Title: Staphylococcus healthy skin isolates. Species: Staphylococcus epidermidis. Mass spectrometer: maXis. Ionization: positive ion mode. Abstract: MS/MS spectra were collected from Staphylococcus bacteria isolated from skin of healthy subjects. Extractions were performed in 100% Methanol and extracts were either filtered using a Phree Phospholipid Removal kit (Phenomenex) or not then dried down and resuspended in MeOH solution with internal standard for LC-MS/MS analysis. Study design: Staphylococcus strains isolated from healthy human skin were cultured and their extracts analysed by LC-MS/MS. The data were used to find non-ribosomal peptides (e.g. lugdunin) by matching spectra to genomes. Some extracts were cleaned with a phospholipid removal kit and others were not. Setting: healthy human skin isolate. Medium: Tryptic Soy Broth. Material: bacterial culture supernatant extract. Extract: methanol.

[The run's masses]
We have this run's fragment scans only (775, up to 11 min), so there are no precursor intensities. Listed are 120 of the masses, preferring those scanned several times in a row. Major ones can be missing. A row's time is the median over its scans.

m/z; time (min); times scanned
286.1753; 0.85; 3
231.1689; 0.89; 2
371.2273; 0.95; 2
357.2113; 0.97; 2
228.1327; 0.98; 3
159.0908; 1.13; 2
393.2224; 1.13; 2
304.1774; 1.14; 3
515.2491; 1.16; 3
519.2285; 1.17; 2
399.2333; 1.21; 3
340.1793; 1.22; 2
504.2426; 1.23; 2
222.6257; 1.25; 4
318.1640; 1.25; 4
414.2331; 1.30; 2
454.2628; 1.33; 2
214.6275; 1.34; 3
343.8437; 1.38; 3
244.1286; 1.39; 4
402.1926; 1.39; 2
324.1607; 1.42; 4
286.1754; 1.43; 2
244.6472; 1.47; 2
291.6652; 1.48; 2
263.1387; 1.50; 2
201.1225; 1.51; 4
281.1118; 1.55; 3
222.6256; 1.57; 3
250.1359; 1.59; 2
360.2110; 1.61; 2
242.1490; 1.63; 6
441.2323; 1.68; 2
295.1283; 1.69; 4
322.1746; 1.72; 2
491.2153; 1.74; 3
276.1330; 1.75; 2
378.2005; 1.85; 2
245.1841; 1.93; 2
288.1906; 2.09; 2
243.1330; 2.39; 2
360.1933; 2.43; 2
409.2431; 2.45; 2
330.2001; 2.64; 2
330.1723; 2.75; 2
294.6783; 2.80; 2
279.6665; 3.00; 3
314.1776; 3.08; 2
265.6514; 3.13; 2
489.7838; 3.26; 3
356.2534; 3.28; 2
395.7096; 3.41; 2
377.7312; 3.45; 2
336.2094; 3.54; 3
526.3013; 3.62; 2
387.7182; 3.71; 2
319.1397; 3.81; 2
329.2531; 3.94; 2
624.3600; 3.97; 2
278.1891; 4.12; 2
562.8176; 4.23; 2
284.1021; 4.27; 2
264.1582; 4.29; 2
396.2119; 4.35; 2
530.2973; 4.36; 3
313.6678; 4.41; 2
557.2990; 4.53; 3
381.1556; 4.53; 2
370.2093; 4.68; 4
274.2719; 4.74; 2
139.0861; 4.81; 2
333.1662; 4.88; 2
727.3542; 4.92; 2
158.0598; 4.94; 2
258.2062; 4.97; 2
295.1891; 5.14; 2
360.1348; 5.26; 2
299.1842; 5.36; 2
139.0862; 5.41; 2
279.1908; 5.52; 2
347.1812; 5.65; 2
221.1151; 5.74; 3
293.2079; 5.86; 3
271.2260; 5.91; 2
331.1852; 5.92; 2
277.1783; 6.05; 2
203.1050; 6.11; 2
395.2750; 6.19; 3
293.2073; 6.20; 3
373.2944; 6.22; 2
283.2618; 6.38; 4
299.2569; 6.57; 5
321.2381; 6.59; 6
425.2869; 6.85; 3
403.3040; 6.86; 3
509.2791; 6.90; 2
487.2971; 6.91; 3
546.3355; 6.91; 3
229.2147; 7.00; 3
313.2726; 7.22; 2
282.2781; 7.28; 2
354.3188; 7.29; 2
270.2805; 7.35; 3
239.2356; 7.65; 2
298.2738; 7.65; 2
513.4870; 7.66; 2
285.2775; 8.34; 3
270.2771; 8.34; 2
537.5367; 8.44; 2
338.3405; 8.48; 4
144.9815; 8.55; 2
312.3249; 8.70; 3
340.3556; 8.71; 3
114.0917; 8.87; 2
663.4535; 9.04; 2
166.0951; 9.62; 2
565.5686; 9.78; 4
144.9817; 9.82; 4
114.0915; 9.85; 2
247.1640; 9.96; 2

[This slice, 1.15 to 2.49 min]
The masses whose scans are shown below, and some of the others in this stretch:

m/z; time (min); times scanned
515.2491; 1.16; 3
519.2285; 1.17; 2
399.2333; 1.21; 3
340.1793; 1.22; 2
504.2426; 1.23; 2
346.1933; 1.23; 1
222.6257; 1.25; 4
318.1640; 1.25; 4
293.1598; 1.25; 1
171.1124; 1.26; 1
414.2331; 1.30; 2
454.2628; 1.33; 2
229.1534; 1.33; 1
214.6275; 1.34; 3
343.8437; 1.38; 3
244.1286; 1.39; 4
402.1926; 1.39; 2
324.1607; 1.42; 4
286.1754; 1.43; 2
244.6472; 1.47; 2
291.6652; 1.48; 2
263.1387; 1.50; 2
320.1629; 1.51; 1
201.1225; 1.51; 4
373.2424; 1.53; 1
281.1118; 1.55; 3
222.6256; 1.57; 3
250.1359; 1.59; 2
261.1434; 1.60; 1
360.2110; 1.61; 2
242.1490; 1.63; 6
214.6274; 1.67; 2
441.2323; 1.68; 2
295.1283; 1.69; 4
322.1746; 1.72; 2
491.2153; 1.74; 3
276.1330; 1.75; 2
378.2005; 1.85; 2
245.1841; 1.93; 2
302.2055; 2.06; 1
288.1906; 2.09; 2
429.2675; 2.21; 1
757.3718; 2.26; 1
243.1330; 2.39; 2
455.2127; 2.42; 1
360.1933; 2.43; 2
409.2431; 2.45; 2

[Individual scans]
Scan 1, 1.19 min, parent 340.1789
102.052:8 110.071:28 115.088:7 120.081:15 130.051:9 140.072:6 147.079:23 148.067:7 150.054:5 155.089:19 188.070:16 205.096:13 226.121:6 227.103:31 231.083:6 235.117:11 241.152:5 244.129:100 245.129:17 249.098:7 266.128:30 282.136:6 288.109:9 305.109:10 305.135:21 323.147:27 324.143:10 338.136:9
[M+H]+ of C18H21N5O2; a weak lead is Alogliptin, Cn1c(=O)cc(N2CCCC(N)C2)n(Cc2ccccc2C#N)c1=O or something close to it. A better scan would help confirm this.
Ranked candidates for C18H21N5O2 [M+H]+: Alogliptin, Cn1c(=O)cc(N2CCCC(N)C2)n(Cc2ccccc2C#N)c1=O, p=31%; none of these, p=69%
Peak formulas, by exact mass: 110.071: C5H8N3+; 115.088: C5H11N2O+; 120.081: C8H10N+; 140.072: C7H10NO2+; 150.054: C8H8NO2+; 188.070: C11H10NO2+; 205.096: C11H13N2O2+; 226.121: C15H16NO+; 235.117: C11H15N4O2+; 266.128: C16H16N3O+ (C2H6N2O lost); 282.136: C15H16N5O+ (C3H6O lost); 323.147: C18H19N4O2+ (NH3 lost); 324.143: C17H18N5O2+ (CH4 lost)

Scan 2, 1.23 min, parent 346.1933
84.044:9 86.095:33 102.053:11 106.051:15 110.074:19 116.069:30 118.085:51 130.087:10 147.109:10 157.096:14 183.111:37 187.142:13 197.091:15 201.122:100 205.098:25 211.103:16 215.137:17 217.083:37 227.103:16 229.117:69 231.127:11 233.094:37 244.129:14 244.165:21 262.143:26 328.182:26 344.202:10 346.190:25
[M+H]+ of C15H27N3O6; a weak lead is Glu-Val-Val, CC(C)C(NC(=O)C(NC(=O)C(N)CCC(=O)O)C(C)C)C(=O)O or something close to it.
Ranked candidates for C15H27N3O6 [M+H]+: Glu-Val-Val, CC(C)C(NC(=O)C(NC(=O)C(N)CCC(=O)O)C(C)C)C(=O)O, p=36%; none of these, p=64%
Peak formulas, by exact mass: 84.044: C4H6NO+; 86.095: C5H12N+; 106.051: C3H8NO3+; 116.069: C5H10NO2+; 118.085: C5H12NO2+; 130.087: C6H12NO2+; 157.096: C7H13N2O2+; 183.111: C9H15N2O2+; 187.142: C9H19N2O2+; 197.091: C9H13N2O3+; 201.122: C9H17N2O3+; 215.137: C10H19N2O3+; 217.083: C8H13N2O5+; 227.103: C10H15N2O4+; 229.117: C10H17N2O4+; 233.094: C12H13N2O3+; 244.129: C10H18N3O4+; 244.165: C11H22N3O3+; 328.182: C15H26N3O5+ (H2O lost)

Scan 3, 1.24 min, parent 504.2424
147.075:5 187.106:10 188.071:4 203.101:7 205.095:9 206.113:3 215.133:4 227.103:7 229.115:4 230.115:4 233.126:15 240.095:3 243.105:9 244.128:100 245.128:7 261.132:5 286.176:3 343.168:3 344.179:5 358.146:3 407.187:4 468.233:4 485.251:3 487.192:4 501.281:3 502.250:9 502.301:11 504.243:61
Likely formula C24H33N5O7 ([M+H]+, ion C24H34N5O7+).
Ranked candidates for C24H33N5O7 [M+H]+: NC(=O)CCC(NC(=O)C1CCCN1C(=O)C(Cc1ccc(O)cc1)NC(=O)C1CCCN1)C(=O)O (in silico), p=16%; NC(=O)CCC(NC(=O)C1CCCN1C(=O)C1CCCN1C(=O)C(N)Cc1ccc(O)cc1)C(=O)O (in silico), p=3%; none of these, p=81%
Peak formulas, by exact mass: 187.106: C8H15N2O3+; 188.071: C11H10NO2+; 203.101: C8H15N2O4+; 227.103: C10H15N2O4+; 245.128: C14H17N2O2+; 407.187: C19H27N4O6+ (C5H7NO lost); 504.243: C24H34N5O7+ precursor

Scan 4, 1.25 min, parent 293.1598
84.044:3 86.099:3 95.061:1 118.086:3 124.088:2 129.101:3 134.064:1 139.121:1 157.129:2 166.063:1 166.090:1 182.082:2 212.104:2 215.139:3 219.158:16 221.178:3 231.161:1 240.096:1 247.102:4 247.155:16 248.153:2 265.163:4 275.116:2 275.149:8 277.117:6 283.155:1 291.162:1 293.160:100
Best ion formula, uncertain: C14H21N4O3+.
Peak formulas, by exact mass: 84.044: C4H6NO+; 95.061: C5H7N2+; 118.086: C5H12NO2+; 124.088: C6H10N3+; 129.101: C6H13N2O+; 166.063: C12H8N+; 182.082: C9H12NO3+; 212.104: C9H14N3O3+ (C5H7N lost); 215.139: C10H19N2O3+ (C4H2N2 lost); 221.178: C12H21N4+ (C2O3 lost); 231.161: C13H19N4+ (CH2O3 lost); 247.155: C13H19N4O+ (CH2O2 lost); 265.163: C13H21N4O2+ (CO lost); 275.149: C14H19N4O2+ (H2O lost); 293.160: C14H21N4O3+ precursor

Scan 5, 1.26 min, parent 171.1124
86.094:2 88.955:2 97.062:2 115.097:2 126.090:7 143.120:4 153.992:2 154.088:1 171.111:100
Best ion formula, uncertain: C8H15N2O2+. A better scan would help confirm this.

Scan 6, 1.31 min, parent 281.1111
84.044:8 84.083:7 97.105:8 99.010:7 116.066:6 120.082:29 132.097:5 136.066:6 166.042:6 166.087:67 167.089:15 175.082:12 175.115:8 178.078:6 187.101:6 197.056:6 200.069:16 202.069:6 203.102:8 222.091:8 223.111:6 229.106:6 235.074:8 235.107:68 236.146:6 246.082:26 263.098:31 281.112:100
[M+H]+ of C13H16N2O5; a weak lead is Asp-Phe, NC(CC(=O)O)C(=O)NC(Cc1ccccc1)C(=O)O or something close to it. Class: Carboxylic acids and derivatives.
Peak formulas, by exact mass: 84.044: C4H6NO+; 120.082: C8H10N+; 166.087: C9H12NO2+; 197.056: C8H9N2O4+ (C5H8O lost); 200.069: C12H10NO2+; 202.069: C8H12NO5+ (C5H5N lost); 235.107: C12H15N2O3+ (CH2O2 lost); 281.112: C13H17N2O5+ precursor

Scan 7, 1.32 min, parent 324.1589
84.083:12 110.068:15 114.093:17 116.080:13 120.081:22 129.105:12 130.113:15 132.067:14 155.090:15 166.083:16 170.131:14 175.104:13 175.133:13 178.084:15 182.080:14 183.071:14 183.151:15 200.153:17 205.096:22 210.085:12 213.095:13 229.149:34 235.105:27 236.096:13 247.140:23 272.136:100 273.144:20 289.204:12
Fragments with one fitting formula: 116.080 C4H10N3O+, 114.093 C6H12NO+.

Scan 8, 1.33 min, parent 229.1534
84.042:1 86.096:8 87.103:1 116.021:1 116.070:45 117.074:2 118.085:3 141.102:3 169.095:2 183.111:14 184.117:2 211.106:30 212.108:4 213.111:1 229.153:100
Likely formula C11H20N2O3 ([M+H]+, ion C11H21N2O3+). Class: Carboxylic acids and derivatives.
Peak formulas, by exact mass: 86.096: C5H12N+; 116.070: C5H10NO2+; 118.085: C5H12NO2+; 141.102: C7H13N2O+ (C4H8O2 lost); 183.111: C9H15N2O2+ (C2H6O lost); 229.153: C11H21N2O3+ precursor

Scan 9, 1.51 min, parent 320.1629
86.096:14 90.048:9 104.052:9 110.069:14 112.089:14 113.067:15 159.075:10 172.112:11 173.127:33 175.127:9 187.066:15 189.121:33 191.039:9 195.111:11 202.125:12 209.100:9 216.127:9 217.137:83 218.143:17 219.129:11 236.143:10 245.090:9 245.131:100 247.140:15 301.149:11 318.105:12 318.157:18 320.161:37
Likely formula C13H25N3O4S ([M+H]+, ion C13H26N3O4S+). Class: Carboxylic acids and derivatives. A better scan would help confirm this.
Ranked candidates for C13H25N3O4S [M+H]+: Met-Leu-Gly, CSCCC(N)C(=O)NC(CC(C)C)C(=O)NCC(=O)O, p=10%; Met-Ile-Gly, CCC(C)C(NC(=O)C(N)CCSC)C(=O)NCC(=O)O, p=10%; none of these, p=80%
Peak formulas, by exact mass: 86.096: C5H12N+; 104.052: C4H10NS+; 110.069: C5H8N3+; 159.075: C6H11N2O3+; 172.112: C12H14N+; 173.127: C8H17N2O2+; 175.127: C8H19N2S+; 189.121: C8H17N2O3+; 195.111: C10H15N2O2+; 202.125: C10H20NOS+; 209.100: C12H17OS+; 217.137: C10H21N2OS+; 236.143: C9H22N3O2S+ (C4H4O2 lost); 245.131: C11H21N2O2S+ (C2H5NO2 lost)

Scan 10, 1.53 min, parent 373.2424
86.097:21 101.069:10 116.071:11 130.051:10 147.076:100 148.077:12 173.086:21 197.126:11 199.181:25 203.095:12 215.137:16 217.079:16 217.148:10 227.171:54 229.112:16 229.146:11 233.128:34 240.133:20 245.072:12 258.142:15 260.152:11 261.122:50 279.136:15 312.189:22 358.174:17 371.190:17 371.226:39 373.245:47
Fragments with one fitting formula: 116.071 C5H10NO2+, 101.069 C4H9N2O+, 86.097 C5H12N+.

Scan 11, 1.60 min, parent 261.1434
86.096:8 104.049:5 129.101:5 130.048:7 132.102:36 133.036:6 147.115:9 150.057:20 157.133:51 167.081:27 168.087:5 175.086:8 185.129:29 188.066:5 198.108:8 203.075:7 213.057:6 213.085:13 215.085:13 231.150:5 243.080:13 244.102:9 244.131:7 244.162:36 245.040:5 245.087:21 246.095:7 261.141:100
Likely formula C11H20N2O5 ([M+H]+, ion C11H21N2O5+). Class: Carboxylic acids and derivatives.
Peak formulas, by exact mass: 86.096: C5H12N+; 104.049: C7H6N+; 129.101: C6H13N2O+; 132.102: C6H14NO2+; 157.133: C8H17N2O+; 167.081: C8H11N2O2+; 175.086: C10H11N2O+; 185.129: C9H17N2O2+ (C2H4O3 lost); 213.085: C9H13N2O4+; 261.141: C11H21N2O5+ precursor

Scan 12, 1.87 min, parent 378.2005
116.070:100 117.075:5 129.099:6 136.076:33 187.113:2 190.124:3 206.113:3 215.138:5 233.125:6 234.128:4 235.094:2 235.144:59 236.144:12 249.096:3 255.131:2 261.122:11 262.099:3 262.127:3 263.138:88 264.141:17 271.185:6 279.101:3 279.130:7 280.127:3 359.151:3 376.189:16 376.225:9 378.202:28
Likely formula C19H27N3O5 ([M+H]+, ion C19H28N3O5+). Class: Carboxylic acids and derivatives.
Ranked candidates for C19H27N3O5 [M+H]+: Val-Tyr-Pro, CC(C)C(N)C(=O)NC(Cc1ccc(O)cc1)C(=O)N1CCCC1C(=O)O, p=13%; Tyr-Val-Pro, CC(C)C(NC(=O)C(N)Cc1ccc(O)cc1)C(=O)N1CCCC1C(=O)O, p=4%; none of these, p=83%
Peak formulas, by exact mass: 116.070: C5H10NO2+; 136.076: C8H10NO+; 215.138: C10H19N2O3+; 234.128: C17H16N+; 235.144: C13H19N2O2+; 236.144: C17H18N+; 261.122: C14H17N2O3+; 263.138: C14H19N2O3+; 378.202: C19H28N3O5+ precursor

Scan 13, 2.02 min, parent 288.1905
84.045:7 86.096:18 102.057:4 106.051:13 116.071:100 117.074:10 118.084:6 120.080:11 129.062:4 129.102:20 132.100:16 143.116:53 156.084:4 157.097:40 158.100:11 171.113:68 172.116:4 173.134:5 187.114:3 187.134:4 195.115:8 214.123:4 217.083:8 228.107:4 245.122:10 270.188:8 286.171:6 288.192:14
Likely formula C13H25N3O4 ([M+H]+, ion C13H26N3O4+).
Ranked candidates for C13H25N3O4 [M+H]+: Gly-Leu-Val, CC(C)CC(NC(=O)CN)C(=O)NC(C(=O)O)C(C)C, p=14%; Gly-Ile-Val, CCC(C)C(NC(=O)CN)C(=O)NC(C(=O)O)C(C)C, p=4%; none of these, p=82%
Peak formulas, by exact mass: 84.045: C4H6NO+; 86.096: C5H12N+; 106.051: C3H8NO3+; 116.071: C5H10NO2+; 120.080: C8H10N+; 129.102: C6H13N2O+; 132.100: C6H14NO2+; 143.116: C7H15N2O+; 157.097: C7H13N2O2+; 171.113: C8H15N2O2+; 195.115: C10H15N2O2+; 288.192: C13H26N3O4+ precursor

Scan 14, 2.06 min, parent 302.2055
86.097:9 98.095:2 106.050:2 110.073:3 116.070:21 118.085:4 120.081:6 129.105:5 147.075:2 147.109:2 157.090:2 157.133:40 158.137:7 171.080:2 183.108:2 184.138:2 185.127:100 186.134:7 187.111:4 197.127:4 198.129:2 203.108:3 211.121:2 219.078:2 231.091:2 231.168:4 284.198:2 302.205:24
Likely formula C14H27N3O4 ([M+H]+, ion C14H28N3O4+).
Ranked candidates for C14H27N3O4 [M+H]+: Ala-Ile-Val, CCC(C)C(NC(=O)C(C)N)C(=O)NC(C(=O)O)C(C)C, p=7%; Ala-Leu-Val, CC(C)CC(NC(=O)C(C)N)C(=O)NC(C(=O)O)C(C)C, p=5%; none of these, p=88%
Peak formulas, by exact mass: 86.097: C5H12N+; 116.070: C5H10NO2+; 118.085: C5H12NO2+; 120.081: C8H10N+; 157.133: C8H17N2O+; 185.127: C9H17N2O2+; 187.111: C13H15O+; 302.205: C14H28N3O4+ precursor

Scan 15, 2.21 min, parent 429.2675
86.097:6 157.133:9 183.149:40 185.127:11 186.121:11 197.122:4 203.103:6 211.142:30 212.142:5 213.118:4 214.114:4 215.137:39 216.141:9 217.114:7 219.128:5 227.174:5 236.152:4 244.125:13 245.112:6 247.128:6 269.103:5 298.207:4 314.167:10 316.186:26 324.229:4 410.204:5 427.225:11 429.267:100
Ion formula C20H37N4O6+; adduct and structure open. Class: Polypeptides.
Peak formulas, by exact mass: 86.097: C5H12N+; 157.133: C8H17N2O+; 183.149: C10H19N2O+; 185.127: C9H17N2O2+; 186.121: C8H16N3O2+; 203.103: C8H15N2O4+; 212.142: C15H18N+; 213.118: C5H17N4O5+; 215.137: C10H19N2O3+; 227.174: C12H23N2O2+; 245.112: C10H17N2O5+; 247.128: C10H19N2O5+; 269.103: C13H17O6+; 314.167: C14H24N3O5+; 316.186: C14H26N3O5+; 324.229: C17H30N3O3+; 429.267: C20H37N4O6+ precursor

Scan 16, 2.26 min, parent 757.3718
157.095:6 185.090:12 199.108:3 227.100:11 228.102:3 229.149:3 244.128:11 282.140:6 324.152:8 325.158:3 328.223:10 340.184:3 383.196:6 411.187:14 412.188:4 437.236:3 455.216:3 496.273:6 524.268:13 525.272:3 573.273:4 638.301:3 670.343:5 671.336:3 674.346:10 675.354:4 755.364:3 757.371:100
Likely formula C32H52N8O13 ([M+H]+, ion C32H53N8O13+). A better scan would help confirm this.
Peak formulas, by exact mass: 199.108: C9H15N2O3+; 282.140: C8H20N5O6+; 670.343: C29H48N7O11+ (C3H5NO2 lost); 671.336: C28H47N8O11+ (C4H6O2 lost); 675.354: C29H51N6O12+ (C3H2N2O lost); 757.371: C32H53N8O13+ precursor

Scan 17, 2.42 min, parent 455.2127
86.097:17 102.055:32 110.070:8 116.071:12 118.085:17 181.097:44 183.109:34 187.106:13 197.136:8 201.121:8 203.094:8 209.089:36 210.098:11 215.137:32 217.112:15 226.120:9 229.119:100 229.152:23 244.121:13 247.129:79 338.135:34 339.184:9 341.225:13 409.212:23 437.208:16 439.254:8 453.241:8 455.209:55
Ion formula C20H31N4O8+; adduct and structure open.
Peak formulas, by exact mass: 86.097: C5H12N+; 102.055: C4H8NO2+; 110.070: C5H8N3+; 116.071: C5H10NO2+; 118.085: C5H12NO2+; 181.097: C9H13N2O2+; 183.109: C4H15N4O4+; 187.106: C8H15N2O3+; 201.121: C9H17N2O3+; 210.098: C7H16NO6+; 215.137: C10H19N2O3+; 226.120: C10H16N3O3+; 229.119: C10H17N2O4+; 229.152: C11H21N2O3+; 247.129: C10H19N2O5+; 338.135: C15H20N3O6+; 409.212: C19H29N4O6+ (CH2O2 lost); 455.209: C20H31N4O8+ precursor

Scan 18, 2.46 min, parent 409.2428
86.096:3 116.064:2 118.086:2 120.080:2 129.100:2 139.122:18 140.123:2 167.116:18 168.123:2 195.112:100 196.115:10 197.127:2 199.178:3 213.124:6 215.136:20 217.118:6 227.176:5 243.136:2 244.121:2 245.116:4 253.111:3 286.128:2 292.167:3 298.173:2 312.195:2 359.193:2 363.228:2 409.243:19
Likely formula C20H32N4O5 ([M+H]+, ion C20H33N4O5+). Class: Carboxylic acids and derivatives.
Ranked candidates for C20H32N4O5 [M+H]+: CC(C)C(NC(=O)C1CCCN1C(=O)C1CCCN1C(=O)C1CCCN1)C(=O)O (in silico), p=7%; CC(C)C(NC(=O)C1CCCN1C(=O)C1CCCN1)C(=O)N1CCCC1C(=O)O (in silico), p=5%; none of these, p=88%
Peak formulas, by exact mass: 139.122: C8H15N2+; 167.116: C9H15N2O+; 195.112: C10H15N2O2+; 213.124: C10H17N2O3+; 215.136: C10H19N2O3+; 217.118: C9H17N2O4+; 227.176: C12H23N2O2+; 245.116: C15H17O3+; 409.243: C20H33N4O5+ precursor

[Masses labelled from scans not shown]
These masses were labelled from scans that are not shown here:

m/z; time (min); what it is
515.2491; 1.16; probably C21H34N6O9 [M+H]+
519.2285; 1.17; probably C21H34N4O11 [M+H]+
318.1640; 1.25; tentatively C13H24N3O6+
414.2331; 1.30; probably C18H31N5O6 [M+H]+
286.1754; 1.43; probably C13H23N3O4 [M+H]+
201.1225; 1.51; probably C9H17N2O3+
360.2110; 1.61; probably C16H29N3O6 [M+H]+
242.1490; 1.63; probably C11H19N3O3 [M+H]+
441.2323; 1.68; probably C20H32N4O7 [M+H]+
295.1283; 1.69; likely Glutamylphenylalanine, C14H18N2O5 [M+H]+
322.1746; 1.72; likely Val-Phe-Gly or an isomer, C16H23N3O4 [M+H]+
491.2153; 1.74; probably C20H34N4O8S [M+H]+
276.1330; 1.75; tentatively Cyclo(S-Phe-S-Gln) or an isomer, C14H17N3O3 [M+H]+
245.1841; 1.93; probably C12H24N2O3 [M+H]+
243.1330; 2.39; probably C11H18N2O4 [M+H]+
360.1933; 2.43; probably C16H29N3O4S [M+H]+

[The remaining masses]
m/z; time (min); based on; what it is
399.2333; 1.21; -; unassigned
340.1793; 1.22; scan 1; tentatively Alogliptin or an isomer, C18H21N5O2 [M+H]+
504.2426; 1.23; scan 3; probably C24H33N5O7 [M+H]+
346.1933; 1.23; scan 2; tentatively Glu-Val-Val or an isomer, C15H27N3O6 [M+H]+
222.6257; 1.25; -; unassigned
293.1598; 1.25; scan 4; tentatively C14H21N4O3+
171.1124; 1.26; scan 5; tentatively C8H15N2O2+
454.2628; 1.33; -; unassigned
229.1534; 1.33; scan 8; probably C11H20N2O3 [M+H]+
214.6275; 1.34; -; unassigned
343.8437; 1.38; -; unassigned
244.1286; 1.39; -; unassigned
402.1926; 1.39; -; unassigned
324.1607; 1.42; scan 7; unassigned
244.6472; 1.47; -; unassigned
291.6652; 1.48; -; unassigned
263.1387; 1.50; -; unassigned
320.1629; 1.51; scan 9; probably C13H25N3O4S [M+H]+
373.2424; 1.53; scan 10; unassigned
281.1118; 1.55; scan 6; tentatively Asp-Phe or an isomer, C13H16N2O5 [M+H]+
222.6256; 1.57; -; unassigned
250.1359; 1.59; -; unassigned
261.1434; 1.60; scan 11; probably C11H20N2O5 [M+H]+
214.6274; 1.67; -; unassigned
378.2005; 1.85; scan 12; probably C19H27N3O5 [M+H]+
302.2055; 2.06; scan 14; probably C14H27N3O4 [M+H]+
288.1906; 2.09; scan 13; probably C13H25N3O4 [M+H]+
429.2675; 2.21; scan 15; C20H37N4O6+
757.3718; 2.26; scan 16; probably C32H52N8O13 [M+H]+
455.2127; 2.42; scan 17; C20H31N4O8+
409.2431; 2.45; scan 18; probably C20H32N4O5 [M+H]+